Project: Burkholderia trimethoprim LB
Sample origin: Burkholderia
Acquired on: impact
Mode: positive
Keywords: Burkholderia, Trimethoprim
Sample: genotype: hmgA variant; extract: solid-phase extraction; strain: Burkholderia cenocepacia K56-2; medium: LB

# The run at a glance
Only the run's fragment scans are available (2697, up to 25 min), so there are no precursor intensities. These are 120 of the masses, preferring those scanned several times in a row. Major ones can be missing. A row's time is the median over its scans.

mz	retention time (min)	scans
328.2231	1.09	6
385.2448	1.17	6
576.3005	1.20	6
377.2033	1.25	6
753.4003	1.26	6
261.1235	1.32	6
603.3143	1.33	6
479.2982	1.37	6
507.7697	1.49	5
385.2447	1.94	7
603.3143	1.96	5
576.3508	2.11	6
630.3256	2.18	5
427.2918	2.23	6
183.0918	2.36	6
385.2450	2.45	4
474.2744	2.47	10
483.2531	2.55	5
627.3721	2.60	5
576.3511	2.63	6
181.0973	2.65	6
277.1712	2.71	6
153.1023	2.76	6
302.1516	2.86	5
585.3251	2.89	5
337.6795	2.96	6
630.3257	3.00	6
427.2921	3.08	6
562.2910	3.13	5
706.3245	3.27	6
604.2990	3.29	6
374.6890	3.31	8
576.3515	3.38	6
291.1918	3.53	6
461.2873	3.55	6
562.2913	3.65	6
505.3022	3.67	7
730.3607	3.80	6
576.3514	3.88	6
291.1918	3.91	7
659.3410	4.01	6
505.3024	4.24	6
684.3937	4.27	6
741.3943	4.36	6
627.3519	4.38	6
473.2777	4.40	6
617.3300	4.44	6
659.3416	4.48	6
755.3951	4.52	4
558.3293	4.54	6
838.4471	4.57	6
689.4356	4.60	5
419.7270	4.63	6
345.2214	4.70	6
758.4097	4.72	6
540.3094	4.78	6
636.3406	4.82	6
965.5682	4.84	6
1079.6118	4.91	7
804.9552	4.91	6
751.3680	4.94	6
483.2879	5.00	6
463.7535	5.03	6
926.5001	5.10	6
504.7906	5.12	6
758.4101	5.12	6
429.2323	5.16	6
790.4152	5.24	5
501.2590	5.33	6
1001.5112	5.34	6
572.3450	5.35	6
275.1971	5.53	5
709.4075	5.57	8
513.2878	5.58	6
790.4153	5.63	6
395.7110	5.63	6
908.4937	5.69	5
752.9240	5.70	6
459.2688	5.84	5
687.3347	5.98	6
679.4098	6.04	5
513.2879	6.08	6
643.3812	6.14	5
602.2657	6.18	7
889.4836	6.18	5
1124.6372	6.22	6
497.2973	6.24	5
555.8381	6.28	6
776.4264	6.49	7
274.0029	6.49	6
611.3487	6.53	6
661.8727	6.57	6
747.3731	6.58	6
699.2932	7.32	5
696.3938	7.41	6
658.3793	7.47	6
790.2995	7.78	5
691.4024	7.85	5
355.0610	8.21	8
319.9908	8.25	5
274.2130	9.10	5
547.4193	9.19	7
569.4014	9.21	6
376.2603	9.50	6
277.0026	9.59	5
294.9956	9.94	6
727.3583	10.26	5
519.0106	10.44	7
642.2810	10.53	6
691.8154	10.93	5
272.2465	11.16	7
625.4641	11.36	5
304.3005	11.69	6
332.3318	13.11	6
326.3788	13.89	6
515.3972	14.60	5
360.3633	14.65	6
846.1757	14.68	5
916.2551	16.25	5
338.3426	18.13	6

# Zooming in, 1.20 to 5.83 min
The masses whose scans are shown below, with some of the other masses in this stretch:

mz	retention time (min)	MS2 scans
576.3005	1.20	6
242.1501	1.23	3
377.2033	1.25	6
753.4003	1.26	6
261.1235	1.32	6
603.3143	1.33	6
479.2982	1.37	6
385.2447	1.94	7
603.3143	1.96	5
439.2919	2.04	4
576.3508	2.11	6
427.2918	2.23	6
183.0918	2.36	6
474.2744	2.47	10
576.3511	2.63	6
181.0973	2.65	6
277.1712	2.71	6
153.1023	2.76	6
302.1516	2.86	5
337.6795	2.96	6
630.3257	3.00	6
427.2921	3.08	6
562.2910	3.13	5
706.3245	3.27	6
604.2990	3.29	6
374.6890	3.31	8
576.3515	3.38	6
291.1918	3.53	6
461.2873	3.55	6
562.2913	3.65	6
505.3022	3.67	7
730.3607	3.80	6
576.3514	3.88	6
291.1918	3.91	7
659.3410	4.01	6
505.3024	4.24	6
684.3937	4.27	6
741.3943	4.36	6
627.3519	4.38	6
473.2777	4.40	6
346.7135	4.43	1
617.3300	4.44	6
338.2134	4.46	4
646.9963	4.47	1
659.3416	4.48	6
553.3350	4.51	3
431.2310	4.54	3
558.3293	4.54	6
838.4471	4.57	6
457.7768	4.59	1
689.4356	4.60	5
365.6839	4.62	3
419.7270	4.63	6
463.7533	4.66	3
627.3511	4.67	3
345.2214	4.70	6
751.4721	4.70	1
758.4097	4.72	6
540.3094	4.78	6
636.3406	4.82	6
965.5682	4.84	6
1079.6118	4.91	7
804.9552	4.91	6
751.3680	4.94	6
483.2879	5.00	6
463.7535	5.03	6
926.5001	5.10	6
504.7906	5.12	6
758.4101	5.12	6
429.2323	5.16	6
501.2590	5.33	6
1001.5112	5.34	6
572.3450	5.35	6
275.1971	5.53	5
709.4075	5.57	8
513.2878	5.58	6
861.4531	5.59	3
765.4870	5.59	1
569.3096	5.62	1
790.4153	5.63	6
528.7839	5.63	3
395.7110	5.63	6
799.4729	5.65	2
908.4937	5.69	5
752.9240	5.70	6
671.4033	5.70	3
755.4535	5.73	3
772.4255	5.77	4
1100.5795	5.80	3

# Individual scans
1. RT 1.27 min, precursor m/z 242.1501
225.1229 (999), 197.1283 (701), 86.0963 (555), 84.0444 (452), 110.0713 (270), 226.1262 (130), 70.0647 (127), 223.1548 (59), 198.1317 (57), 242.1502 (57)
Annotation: Composition C11H20N3O3+; not identified further. Likely class: Carboxylic acids and derivatives.
Assigned peaks: 70.0647 C4H8N+ loss of C7H12N2O3; 84.0444 C4H6NO+ loss of C7H14N2O2; 86.0963 C5H12N+ loss of C6H8N2O3; 110.0713 C5H8N3+ loss of C6H12O3; 197.1283 C10H17N2O2+ loss of CH3NO; 225.1229 C11H17N2O3+ loss of NH3; 242.1502 C11H20N3O3+ precursor

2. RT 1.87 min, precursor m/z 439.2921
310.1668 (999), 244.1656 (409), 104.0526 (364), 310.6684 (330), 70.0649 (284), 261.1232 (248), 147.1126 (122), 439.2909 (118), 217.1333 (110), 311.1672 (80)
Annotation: Ion C22H39N4O5+, likely [M+H]+ of C22H38N4O5; structure open. Likely class: Polypeptides. This scan alone may not settle the call.
Assigned peaks: 70.0649 C4H8N+; 147.1126 C6H15N2O2+; 217.1333 C13H17N2O+; 244.1656 C11H22N3O3+ loss of C11H17NO2; 310.1668 C19H22N2O2+•; 439.2909 C22H39N4O5+ precursor

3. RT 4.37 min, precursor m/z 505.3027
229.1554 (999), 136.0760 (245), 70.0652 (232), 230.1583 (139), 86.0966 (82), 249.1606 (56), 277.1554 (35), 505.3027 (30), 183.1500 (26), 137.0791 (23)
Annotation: [M+H]+ of C26H40N4O6; a weak lead is CCC(C)C(NC(=O)C1CCCN1C(=O)C(NC(=O)C(N)Cc1ccc(O)cc1)C(C)CC)C(=O)O or something close to it.
Assigned peaks: 70.0652 C4H8N+; 86.0966 C5H12N+; 136.0760 C8H10NO+; 229.1554 C11H21N2O3+; 505.3027 C26H41N4O6+ precursor

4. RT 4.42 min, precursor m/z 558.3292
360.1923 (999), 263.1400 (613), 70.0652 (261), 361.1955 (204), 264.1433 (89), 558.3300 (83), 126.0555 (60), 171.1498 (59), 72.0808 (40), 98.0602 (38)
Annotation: Likely CC(C)C(N)C(=O)NC(C(=O)N1CCCC1C(=O)N1CCCC1C(=O)NC(Cc1ccccc1)C(=O)O)C(C)C or a close isomer (C29H43N5O6, [M+H]+).
Assigned peaks: 70.0652 C4H8N+; 126.0555 C6H8NO2+; 171.1498 C9H19N2O+; 360.1923 C19H26N3O4+ loss of C10H18N2O2; 558.3300 C29H44N5O6+ precursor

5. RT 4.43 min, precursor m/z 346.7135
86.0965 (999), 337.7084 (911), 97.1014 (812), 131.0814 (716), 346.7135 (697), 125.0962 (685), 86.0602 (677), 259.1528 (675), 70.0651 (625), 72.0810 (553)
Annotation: Fragments with one fitting formula: 131.0814 C5H11N2O2+, 125.0962 C8H13O+, 97.1014 C7H13+, 86.0965 C5H12N+, 86.0602 C4H8NO+, 72.0810 C4H10N+, 70.0651 C4H8N+. Possible markers: 86.0965 (leucine or isoleucine immonium), 70.0651 (proline immonium). No formula scored well. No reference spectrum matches.

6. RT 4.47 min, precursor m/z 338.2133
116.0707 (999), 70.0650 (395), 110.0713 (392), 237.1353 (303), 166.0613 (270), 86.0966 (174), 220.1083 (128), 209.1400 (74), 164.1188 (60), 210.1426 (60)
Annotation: Fragments with one fitting formula: 116.0707 C5H10NO2+, 110.0713 C5H8N3+, 86.0966 C5H12N+, 70.0650 C4H8N+. Possible markers: 110.0713 (histidine immonium), 86.0966 (leucine or isoleucine immonium), 70.0650 (proline immonium). No formula scored well. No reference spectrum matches.

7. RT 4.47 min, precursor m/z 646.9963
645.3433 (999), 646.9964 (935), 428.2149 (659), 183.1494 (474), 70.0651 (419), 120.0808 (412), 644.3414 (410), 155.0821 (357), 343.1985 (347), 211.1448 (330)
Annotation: Fragments with one fitting formula: 120.0808 C8H10N+, 70.0651 C4H8N+. Possible markers: 120.0808 (phenylalanine immonium), 70.0651 (proline immonium). No formula scored well. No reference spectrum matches.

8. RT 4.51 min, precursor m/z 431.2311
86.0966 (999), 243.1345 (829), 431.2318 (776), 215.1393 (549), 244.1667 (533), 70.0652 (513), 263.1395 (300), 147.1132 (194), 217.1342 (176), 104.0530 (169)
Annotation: Fragments with one fitting formula: 147.1132 C6H15N2O2+, 86.0966 C5H12N+, 70.0652 C4H8N+. Possible markers: 86.0966 (leucine or isoleucine immonium), 70.0652 (proline immonium). Ranked ion formulas (unconfirmed): C25H32N2NaO3+ 0.10. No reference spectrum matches.

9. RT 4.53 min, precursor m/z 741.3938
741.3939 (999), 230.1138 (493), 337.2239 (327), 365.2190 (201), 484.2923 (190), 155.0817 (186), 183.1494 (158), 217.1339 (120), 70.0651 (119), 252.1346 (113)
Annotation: Ion C36H53N8O9+, likely [M+H]+ of C36H52N8O9; structure open.
Assigned peaks: 70.0651 C4H8N+; 155.0817 C7H11N2O2+; 217.1339 C13H17N2O+; 252.1346 C12H18N3O3+; 337.2239 C17H29N4O3+; 484.2923 C26H38N5O4+; 741.3939 C36H53N8O9+ precursor
Ranked candidates for C36H52N8O9 [M+H]+: 47% CCC(C)C(NC(=O)C1CCCN1C(=O)CNC(=O)C1CCCN1C(=O)C(N)Cc1ccccc1)C(=O)N1CCCC1C(=O)NC(CC(N)=O)C(=O)O; 53% something else

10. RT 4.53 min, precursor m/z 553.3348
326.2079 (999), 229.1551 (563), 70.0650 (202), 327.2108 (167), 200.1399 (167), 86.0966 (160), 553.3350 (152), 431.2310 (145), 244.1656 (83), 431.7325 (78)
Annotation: [M+H]+ of C26H44N6O7; a weak lead is CCC(C)C(NC(=O)C(N)CC(N)=O)C(=O)N1CCCC1C(=O)N1CCCC1C(=O)NC(CC(C)C)C(=O)O or something close to it.
Assigned peaks: 70.0650 C4H8N+; 86.0966 C5H12N+; 200.1399 C9H18N3O2+; 229.1551 C11H21N2O3+; 244.1656 C11H22N3O3+; 326.2079 C16H28N3O4+; 553.3350 C26H45N6O7+ precursor

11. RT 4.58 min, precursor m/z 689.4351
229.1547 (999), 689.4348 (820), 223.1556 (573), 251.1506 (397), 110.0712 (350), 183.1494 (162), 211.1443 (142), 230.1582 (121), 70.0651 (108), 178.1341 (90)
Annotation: [M+H]+ of C34H56N8O7; a weak lead is CC(C)CC(NC(=O)C1CCCN1C(=O)C(CC(C)C)NC(=O)C1CCCN1C(=O)C(CC(C)C)NC(=O)C(N)Cc1cnc[nH]1)C(=O)O or something close to it.
Assigned peaks: 70.0651 C4H8N+; 110.0712 C5H8N3+; 178.1341 C10H16N3+; 211.1443 C11H19N2O2+; 223.1556 C11H19N4O+; 229.1547 C11H21N2O3+; 251.1506 C12H19N4O2+; 689.4348 C34H57N8O7+ precursor
Ranked candidates for C34H56N8O7 [M+H]+: 31% CC(C)CC(NC(=O)C1CCCN1C(=O)C(CC(C)C)NC(=O)C1CCCN1C(=O)C(CC(C)C)NC(=O)C(N)Cc1cnc[nH]1)C(=O)O; 4% CC(C)CC(N)C(=O)NC(Cc1cnc[nH]1)C(=O)NC(CC(C)C)C(=O)N1CCCC1C(=O)NC(CC(C)C)C(=O)N1CCCC1C(=O)O; 65% something else

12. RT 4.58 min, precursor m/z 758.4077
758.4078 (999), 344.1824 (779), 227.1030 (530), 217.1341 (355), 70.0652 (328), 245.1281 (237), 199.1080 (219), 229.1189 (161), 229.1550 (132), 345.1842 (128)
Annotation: Ion C37H56N7O10+, likely [M+H]+ of C37H55N7O10; structure open.
Assigned peaks: 70.0652 C4H8N+; 199.1080 C9H15N2O3+; 217.1341 C13H17N2O+; 229.1550 C11H21N2O3+; 245.1281 C14H17N2O2+; 758.4078 C37H56N7O10+ precursor

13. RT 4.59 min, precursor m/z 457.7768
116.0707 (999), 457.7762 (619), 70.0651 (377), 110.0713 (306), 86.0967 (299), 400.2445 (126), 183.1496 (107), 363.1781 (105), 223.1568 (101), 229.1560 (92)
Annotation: Fragments with one fitting formula: 116.0707 C5H10NO2+, 110.0713 C5H8N3+, 86.0967 C5H12N+, 70.0651 C4H8N+. Possible markers: 110.0713 (histidine immonium), 86.0967 (leucine or isoleucine immonium), 70.0651 (proline immonium). No formula scored well. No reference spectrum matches.

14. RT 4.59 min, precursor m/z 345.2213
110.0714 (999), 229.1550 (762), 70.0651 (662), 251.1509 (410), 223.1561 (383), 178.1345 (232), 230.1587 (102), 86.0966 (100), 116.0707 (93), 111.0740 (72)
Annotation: Fragments with one fitting formula: 116.0707 C5H10NO2+, 110.0714 C5H8N3+, 86.0966 C5H12N+, 70.0651 C4H8N+. Possible markers: 110.0714 (histidine immonium), 70.0651 (proline immonium). No formula scored well. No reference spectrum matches.

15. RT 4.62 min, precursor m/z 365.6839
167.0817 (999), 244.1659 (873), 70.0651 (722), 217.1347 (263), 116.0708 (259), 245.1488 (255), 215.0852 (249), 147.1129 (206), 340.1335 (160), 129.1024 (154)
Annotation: Fragments with one fitting formula: 147.1129 C6H15N2O2+, 129.1024 C6H13N2O+, 116.0708 C5H10NO2+, 70.0651 C4H8N+. Possible markers: 70.0651 (proline immonium). No formula scored well. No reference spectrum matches.

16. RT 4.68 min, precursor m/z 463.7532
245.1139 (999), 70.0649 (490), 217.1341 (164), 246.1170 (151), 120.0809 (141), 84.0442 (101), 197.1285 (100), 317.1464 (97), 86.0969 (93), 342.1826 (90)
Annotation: Fragments with one fitting formula: 120.0809 C8H10N+, 86.0969 C5H12N+, 84.0442 C4H6NO+, 70.0649 C4H8N+. Possible markers: 70.0649 (proline immonium). No formula scored well. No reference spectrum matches.

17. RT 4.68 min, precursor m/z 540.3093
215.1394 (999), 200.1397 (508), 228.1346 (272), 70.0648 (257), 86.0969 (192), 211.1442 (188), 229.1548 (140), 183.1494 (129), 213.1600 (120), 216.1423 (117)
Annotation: Fragments with one fitting formula: 86.0969 C5H12N+, 70.0648 C4H8N+. Possible markers: 86.0969 (leucine or isoleucine immonium), 70.0648 (proline immonium). No formula scored well. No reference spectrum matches.

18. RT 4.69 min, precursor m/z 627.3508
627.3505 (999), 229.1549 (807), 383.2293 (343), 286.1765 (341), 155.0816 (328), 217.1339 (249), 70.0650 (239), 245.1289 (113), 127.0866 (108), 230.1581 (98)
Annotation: Likely Isoleucine, L-prolyl-phenylalanyl-prolylglycyl-prolyl-, CCC(C)C(NC(=O)C1CCCN1C(=O)CNC(=O)C1CCCN1C(=O)C(Cc1ccccc1)NC(=O)C1CCCN1)C(=O)O or a close isomer (C32H46N6O7, [M+H]+).
Assigned peaks: 70.0650 C4H8N+; 127.0866 C6H11N2O+; 155.0816 C7H11N2O2+; 217.1339 C13H17N2O+; 229.1549 C11H21N2O3+; 245.1289 C14H17N2O2+; 286.1765 C13H24N3O4+; 383.2293 C18H31N4O5+; 627.3505 C32H47N6O7+ precursor

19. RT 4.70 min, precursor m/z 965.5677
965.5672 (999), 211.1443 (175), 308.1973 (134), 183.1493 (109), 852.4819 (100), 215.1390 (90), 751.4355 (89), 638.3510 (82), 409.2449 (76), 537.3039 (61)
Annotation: [M+H]+ of C45H76N10O13; a weak lead is CCC(C)C(N)C(=O)N1CCCC1C(=O)N1CCCC1C(=O)NC(CC(C)C)C(=O)NC(C(=O)NC(CCC(N)=O)C(=O)NC(C(=O)N1CCCC1C(=O)NC(C(=O)O)C(C)C)C(C)O)C(C)O or something close to it.
Assigned peaks: 211.1443 C11H19N2O2+; 215.1390 C10H19N2O3+; 308.1973 C16H26N3O3+; 852.4819 C39H66N9O12+ loss of C6H11NO; 965.5672 C45H77N10O13+ precursor

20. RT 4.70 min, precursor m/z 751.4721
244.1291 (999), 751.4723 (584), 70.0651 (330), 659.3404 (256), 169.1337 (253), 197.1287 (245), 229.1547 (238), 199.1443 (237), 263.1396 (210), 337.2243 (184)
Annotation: Ion C36H63N8O9+, likely [M+H]+ of C36H62N8O9; structure open. This scan alone may not settle the call.
Assigned peaks: 70.0651 C4H8N+; 169.1337 C9H17N2O+; 197.1287 C10H17N2O2+; 199.1443 C10H19N2O2+; 229.1547 C11H21N2O3+; 244.1291 C10H18N3O4+; 263.1396 C14H19N2O3+; 751.4723 C36H63N8O9+ precursor

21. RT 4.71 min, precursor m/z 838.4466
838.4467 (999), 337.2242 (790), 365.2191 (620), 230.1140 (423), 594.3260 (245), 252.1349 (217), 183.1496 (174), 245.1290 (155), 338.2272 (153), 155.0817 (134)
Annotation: [M+H]+ of C41H59N9O10; a weak lead is CCC(C)C(NC(=O)C1CCCN1C(=O)CNC(=O)C1CCCN1C(=O)C(Cc1ccccc1)NC(=O)C1CCCN1)C(=O)N1CCCC1C(=O)NC(CC(N)=O)C(=O)O or something close to it. Likely class: Peptidomimetics.
Assigned peaks: 155.0817 C7H11N2O2+; 245.1290 C14H17N2O2+; 252.1349 C12H18N3O3+; 838.4467 C41H60N9O10+ precursor

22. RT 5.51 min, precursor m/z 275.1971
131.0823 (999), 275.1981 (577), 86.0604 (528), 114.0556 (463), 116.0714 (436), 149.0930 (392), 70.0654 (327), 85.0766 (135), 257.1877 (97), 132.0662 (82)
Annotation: Fragments with one fitting formula: 86.0604 C4H8NO+, 85.0766 C4H9N2+, 70.0654 C4H8N+. Possible markers: 70.0654 (proline immonium). No formula scored well. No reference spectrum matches.

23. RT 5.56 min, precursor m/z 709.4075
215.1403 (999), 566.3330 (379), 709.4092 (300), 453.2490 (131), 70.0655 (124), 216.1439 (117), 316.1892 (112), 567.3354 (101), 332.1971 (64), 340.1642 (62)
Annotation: Fragments with one fitting formula: 70.0655 C4H8N+. No formula scored well. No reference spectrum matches.

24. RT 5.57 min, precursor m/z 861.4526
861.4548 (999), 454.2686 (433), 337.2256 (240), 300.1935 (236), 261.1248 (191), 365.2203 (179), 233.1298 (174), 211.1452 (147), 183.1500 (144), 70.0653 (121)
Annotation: Fragments with one fitting formula: 70.0653 C4H8N+. Possible markers: 70.0653 (proline immonium). No formula scored well. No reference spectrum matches.

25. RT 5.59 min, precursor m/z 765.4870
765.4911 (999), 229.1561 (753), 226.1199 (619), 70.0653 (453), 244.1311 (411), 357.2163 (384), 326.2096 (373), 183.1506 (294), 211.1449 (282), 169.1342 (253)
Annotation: Fragments with one fitting formula: 70.0653 C4H8N+. Possible markers: 70.0653 (proline immonium). No formula scored well. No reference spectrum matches.

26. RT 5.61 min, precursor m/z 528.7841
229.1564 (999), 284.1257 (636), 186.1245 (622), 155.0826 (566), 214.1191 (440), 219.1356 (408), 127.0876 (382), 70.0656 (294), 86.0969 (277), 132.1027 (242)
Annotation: Fragments with one fitting formula: 86.0969 C5H12N+, 70.0656 C4H8N+. Possible markers: 86.0969 (leucine or isoleucine immonium), 70.0656 (proline immonium). No formula scored well. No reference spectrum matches.

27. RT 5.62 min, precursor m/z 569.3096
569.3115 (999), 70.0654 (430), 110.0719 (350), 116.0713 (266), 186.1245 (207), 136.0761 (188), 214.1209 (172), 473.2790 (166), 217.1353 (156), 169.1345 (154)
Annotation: Fragments with one fitting formula: 136.0761 C8H10NO+, 70.0654 C4H8N+. Possible markers: 136.0761 (tyrosine immonium), 70.0654 (proline immonium). No formula scored well. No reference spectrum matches.

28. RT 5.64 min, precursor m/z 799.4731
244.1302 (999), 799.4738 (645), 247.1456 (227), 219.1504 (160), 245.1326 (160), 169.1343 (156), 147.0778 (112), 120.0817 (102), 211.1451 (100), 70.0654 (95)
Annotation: Ion C40H63N8O9+, likely [M+H]+ of C40H62N8O9; structure open.
Assigned peaks: 70.0654 C4H8N+; 169.1343 C9H17N2O+; 244.1302 C11H14N7+; 799.4738 C40H63N8O9+ precursor

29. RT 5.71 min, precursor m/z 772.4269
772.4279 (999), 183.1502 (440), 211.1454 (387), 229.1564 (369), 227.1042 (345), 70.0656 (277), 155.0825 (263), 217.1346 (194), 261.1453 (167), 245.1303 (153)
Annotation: Fragments with one fitting formula: 70.0656 C4H8N+. Possible markers: 70.0656 (proline immonium). No formula scored well. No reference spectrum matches.

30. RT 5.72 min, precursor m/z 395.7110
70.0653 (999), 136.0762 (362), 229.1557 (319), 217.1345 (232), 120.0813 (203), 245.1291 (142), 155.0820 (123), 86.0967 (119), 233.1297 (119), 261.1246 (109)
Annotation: Fragments with one fitting formula: 136.0762 C8H10NO+, 86.0967 C5H12N+, 70.0653 C4H8N+. Possible markers: 136.0762 (tyrosine immonium), 70.0653 (proline immonium). No formula scored well. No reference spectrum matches.

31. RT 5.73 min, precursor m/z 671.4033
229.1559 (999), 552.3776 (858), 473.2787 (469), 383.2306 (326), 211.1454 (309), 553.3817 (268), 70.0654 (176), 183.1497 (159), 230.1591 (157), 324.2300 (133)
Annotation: Fragments with one fitting formula: 70.0654 C4H8N+. Possible markers: 70.0654 (proline immonium). No formula scored well. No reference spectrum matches.

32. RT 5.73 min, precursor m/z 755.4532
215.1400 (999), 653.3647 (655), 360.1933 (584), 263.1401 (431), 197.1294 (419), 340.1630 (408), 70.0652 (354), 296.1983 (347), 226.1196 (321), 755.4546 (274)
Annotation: Fragments with one fitting formula: 70.0652 C4H8N+. Possible markers: 70.0652 (proline immonium). No formula scored well. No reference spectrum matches.

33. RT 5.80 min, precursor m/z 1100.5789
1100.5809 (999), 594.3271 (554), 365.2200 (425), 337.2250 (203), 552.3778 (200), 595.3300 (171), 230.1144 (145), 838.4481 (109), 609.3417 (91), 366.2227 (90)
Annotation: Composition C55H78N11O13+; not identified further.

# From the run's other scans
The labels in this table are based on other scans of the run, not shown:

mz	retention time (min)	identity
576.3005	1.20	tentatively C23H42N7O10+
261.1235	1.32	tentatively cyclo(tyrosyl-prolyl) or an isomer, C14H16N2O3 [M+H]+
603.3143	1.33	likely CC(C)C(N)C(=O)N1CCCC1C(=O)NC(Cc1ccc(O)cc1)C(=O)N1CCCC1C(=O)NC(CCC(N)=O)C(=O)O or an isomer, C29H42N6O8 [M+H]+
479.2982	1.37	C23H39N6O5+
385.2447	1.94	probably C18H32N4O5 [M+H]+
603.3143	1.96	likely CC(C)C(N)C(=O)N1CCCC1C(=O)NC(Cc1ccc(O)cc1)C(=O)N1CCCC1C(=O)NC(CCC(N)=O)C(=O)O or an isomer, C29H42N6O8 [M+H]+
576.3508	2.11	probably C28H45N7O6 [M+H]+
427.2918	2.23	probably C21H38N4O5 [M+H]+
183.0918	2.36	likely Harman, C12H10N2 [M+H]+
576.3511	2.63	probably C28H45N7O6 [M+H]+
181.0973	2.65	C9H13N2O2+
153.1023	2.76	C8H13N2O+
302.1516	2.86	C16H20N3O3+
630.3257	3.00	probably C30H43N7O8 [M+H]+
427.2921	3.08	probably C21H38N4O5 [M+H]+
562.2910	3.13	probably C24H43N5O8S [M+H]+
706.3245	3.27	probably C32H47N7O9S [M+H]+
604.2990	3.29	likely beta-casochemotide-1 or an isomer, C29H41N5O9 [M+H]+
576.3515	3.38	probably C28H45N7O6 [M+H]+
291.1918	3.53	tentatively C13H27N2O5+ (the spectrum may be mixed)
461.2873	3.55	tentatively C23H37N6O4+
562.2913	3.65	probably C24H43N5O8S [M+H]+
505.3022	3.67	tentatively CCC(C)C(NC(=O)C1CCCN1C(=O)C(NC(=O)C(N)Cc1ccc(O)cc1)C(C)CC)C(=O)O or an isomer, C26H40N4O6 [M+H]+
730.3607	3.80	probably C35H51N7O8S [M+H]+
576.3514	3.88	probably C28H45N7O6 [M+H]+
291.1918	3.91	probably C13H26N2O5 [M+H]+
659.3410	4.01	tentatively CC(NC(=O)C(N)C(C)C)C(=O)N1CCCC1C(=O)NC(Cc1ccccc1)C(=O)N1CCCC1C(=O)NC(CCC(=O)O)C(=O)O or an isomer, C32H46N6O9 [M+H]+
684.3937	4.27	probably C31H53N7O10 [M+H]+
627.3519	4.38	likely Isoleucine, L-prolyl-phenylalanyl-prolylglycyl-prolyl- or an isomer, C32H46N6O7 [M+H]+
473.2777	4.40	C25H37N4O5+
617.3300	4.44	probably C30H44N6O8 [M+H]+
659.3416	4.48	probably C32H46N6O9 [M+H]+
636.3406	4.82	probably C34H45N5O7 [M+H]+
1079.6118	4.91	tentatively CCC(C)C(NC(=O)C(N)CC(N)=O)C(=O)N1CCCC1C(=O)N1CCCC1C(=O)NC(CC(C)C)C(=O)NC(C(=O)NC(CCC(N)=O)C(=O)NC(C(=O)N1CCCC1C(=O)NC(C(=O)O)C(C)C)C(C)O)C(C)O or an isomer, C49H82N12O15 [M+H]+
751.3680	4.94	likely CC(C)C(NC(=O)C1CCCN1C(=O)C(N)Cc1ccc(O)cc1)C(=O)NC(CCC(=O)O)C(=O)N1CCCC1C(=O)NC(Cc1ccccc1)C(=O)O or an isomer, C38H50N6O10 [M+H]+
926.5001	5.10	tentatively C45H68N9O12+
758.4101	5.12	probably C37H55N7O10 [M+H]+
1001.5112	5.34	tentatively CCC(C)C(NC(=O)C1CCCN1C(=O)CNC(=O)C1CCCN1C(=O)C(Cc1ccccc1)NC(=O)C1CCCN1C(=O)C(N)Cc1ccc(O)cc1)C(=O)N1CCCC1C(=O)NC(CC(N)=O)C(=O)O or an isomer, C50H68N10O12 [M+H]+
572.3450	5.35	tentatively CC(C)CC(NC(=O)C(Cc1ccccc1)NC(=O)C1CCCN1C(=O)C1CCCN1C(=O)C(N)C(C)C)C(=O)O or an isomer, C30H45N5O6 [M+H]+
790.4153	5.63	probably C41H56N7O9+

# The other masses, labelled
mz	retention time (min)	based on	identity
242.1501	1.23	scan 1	C11H20N3O3+
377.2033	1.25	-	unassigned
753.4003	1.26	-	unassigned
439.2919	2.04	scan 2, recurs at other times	probably C22H38N4O5 [M+H]+ (perhaps background, or a peak's tail)
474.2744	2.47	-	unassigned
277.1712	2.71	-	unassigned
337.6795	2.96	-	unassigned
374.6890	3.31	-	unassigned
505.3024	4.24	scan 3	tentatively CCC(C)C(NC(=O)C1CCCN1C(=O)C(NC(=O)C(N)Cc1ccc(O)cc1)C(C)CC)C(=O)O or an isomer, C26H40N4O6 [M+H]+
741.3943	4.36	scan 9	probably C36H52N8O9 [M+H]+
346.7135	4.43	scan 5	unassigned
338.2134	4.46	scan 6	unassigned
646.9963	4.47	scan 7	unassigned
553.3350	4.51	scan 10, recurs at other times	tentatively CCC(C)C(NC(=O)C(N)CC(N)=O)C(=O)N1CCCC1C(=O)N1CCCC1C(=O)NC(CC(C)C)C(=O)O or an isomer, C26H44N6O7 [M+H]+ (perhaps background, or a peak's tail)
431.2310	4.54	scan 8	unassigned
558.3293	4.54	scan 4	likely CC(C)C(N)C(=O)NC(C(=O)N1CCCC1C(=O)N1CCCC1C(=O)NC(Cc1ccccc1)C(=O)O)C(C)C or an isomer, C29H43N5O6 [M+H]+
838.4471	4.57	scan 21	tentatively CCC(C)C(NC(=O)C1CCCN1C(=O)CNC(=O)C1CCCN1C(=O)C(Cc1ccccc1)NC(=O)C1CCCN1)C(=O)N1CCCC1C(=O)NC(CC(N)=O)C(=O)O or an isomer, C41H59N9O10 [M+H]+
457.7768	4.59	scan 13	unassigned
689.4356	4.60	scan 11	tentatively CC(C)CC(NC(=O)C1CCCN1C(=O)C(CC(C)C)NC(=O)C1CCCN1C(=O)C(CC(C)C)NC(=O)C(N)Cc1cnc[nH]1)C(=O)O or an isomer, C34H56N8O7 [M+H]+
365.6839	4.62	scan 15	unassigned
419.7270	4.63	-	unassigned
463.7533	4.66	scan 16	unassigned
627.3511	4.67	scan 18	likely Isoleucine, L-prolyl-phenylalanyl-prolylglycyl-prolyl- or an isomer, C32H46N6O7 [M+H]+
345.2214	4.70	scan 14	unassigned
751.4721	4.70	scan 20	probably C36H62N8O9 [M+H]+
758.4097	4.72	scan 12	probably C37H55N7O10 [M+H]+
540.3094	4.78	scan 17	unassigned
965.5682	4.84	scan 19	tentatively CCC(C)C(N)C(=O)N1CCCC1C(=O)N1CCCC1C(=O)NC(CC(C)C)C(=O)NC(C(=O)NC(CCC(N)=O)C(=O)NC(C(=O)N1CCCC1C(=O)NC(C(=O)O)C(C)C)C(C)O)C(C)O or an isomer, C45H76N10O13 [M+H]+
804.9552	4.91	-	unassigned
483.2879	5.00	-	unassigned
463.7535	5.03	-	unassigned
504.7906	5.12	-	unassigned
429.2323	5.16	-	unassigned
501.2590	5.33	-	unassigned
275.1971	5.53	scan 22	unassigned
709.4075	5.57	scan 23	unassigned
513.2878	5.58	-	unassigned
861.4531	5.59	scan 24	unassigned
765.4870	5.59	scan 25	unassigned
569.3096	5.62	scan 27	unassigned
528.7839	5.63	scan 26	unassigned
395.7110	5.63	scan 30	unassigned
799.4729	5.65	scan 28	probably C40H62N8O9 [M+H]+
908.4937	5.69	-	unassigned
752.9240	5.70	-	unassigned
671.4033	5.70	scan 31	unassigned
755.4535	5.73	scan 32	unassigned
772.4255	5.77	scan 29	unassigned
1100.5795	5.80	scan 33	probably C55H78N11O13+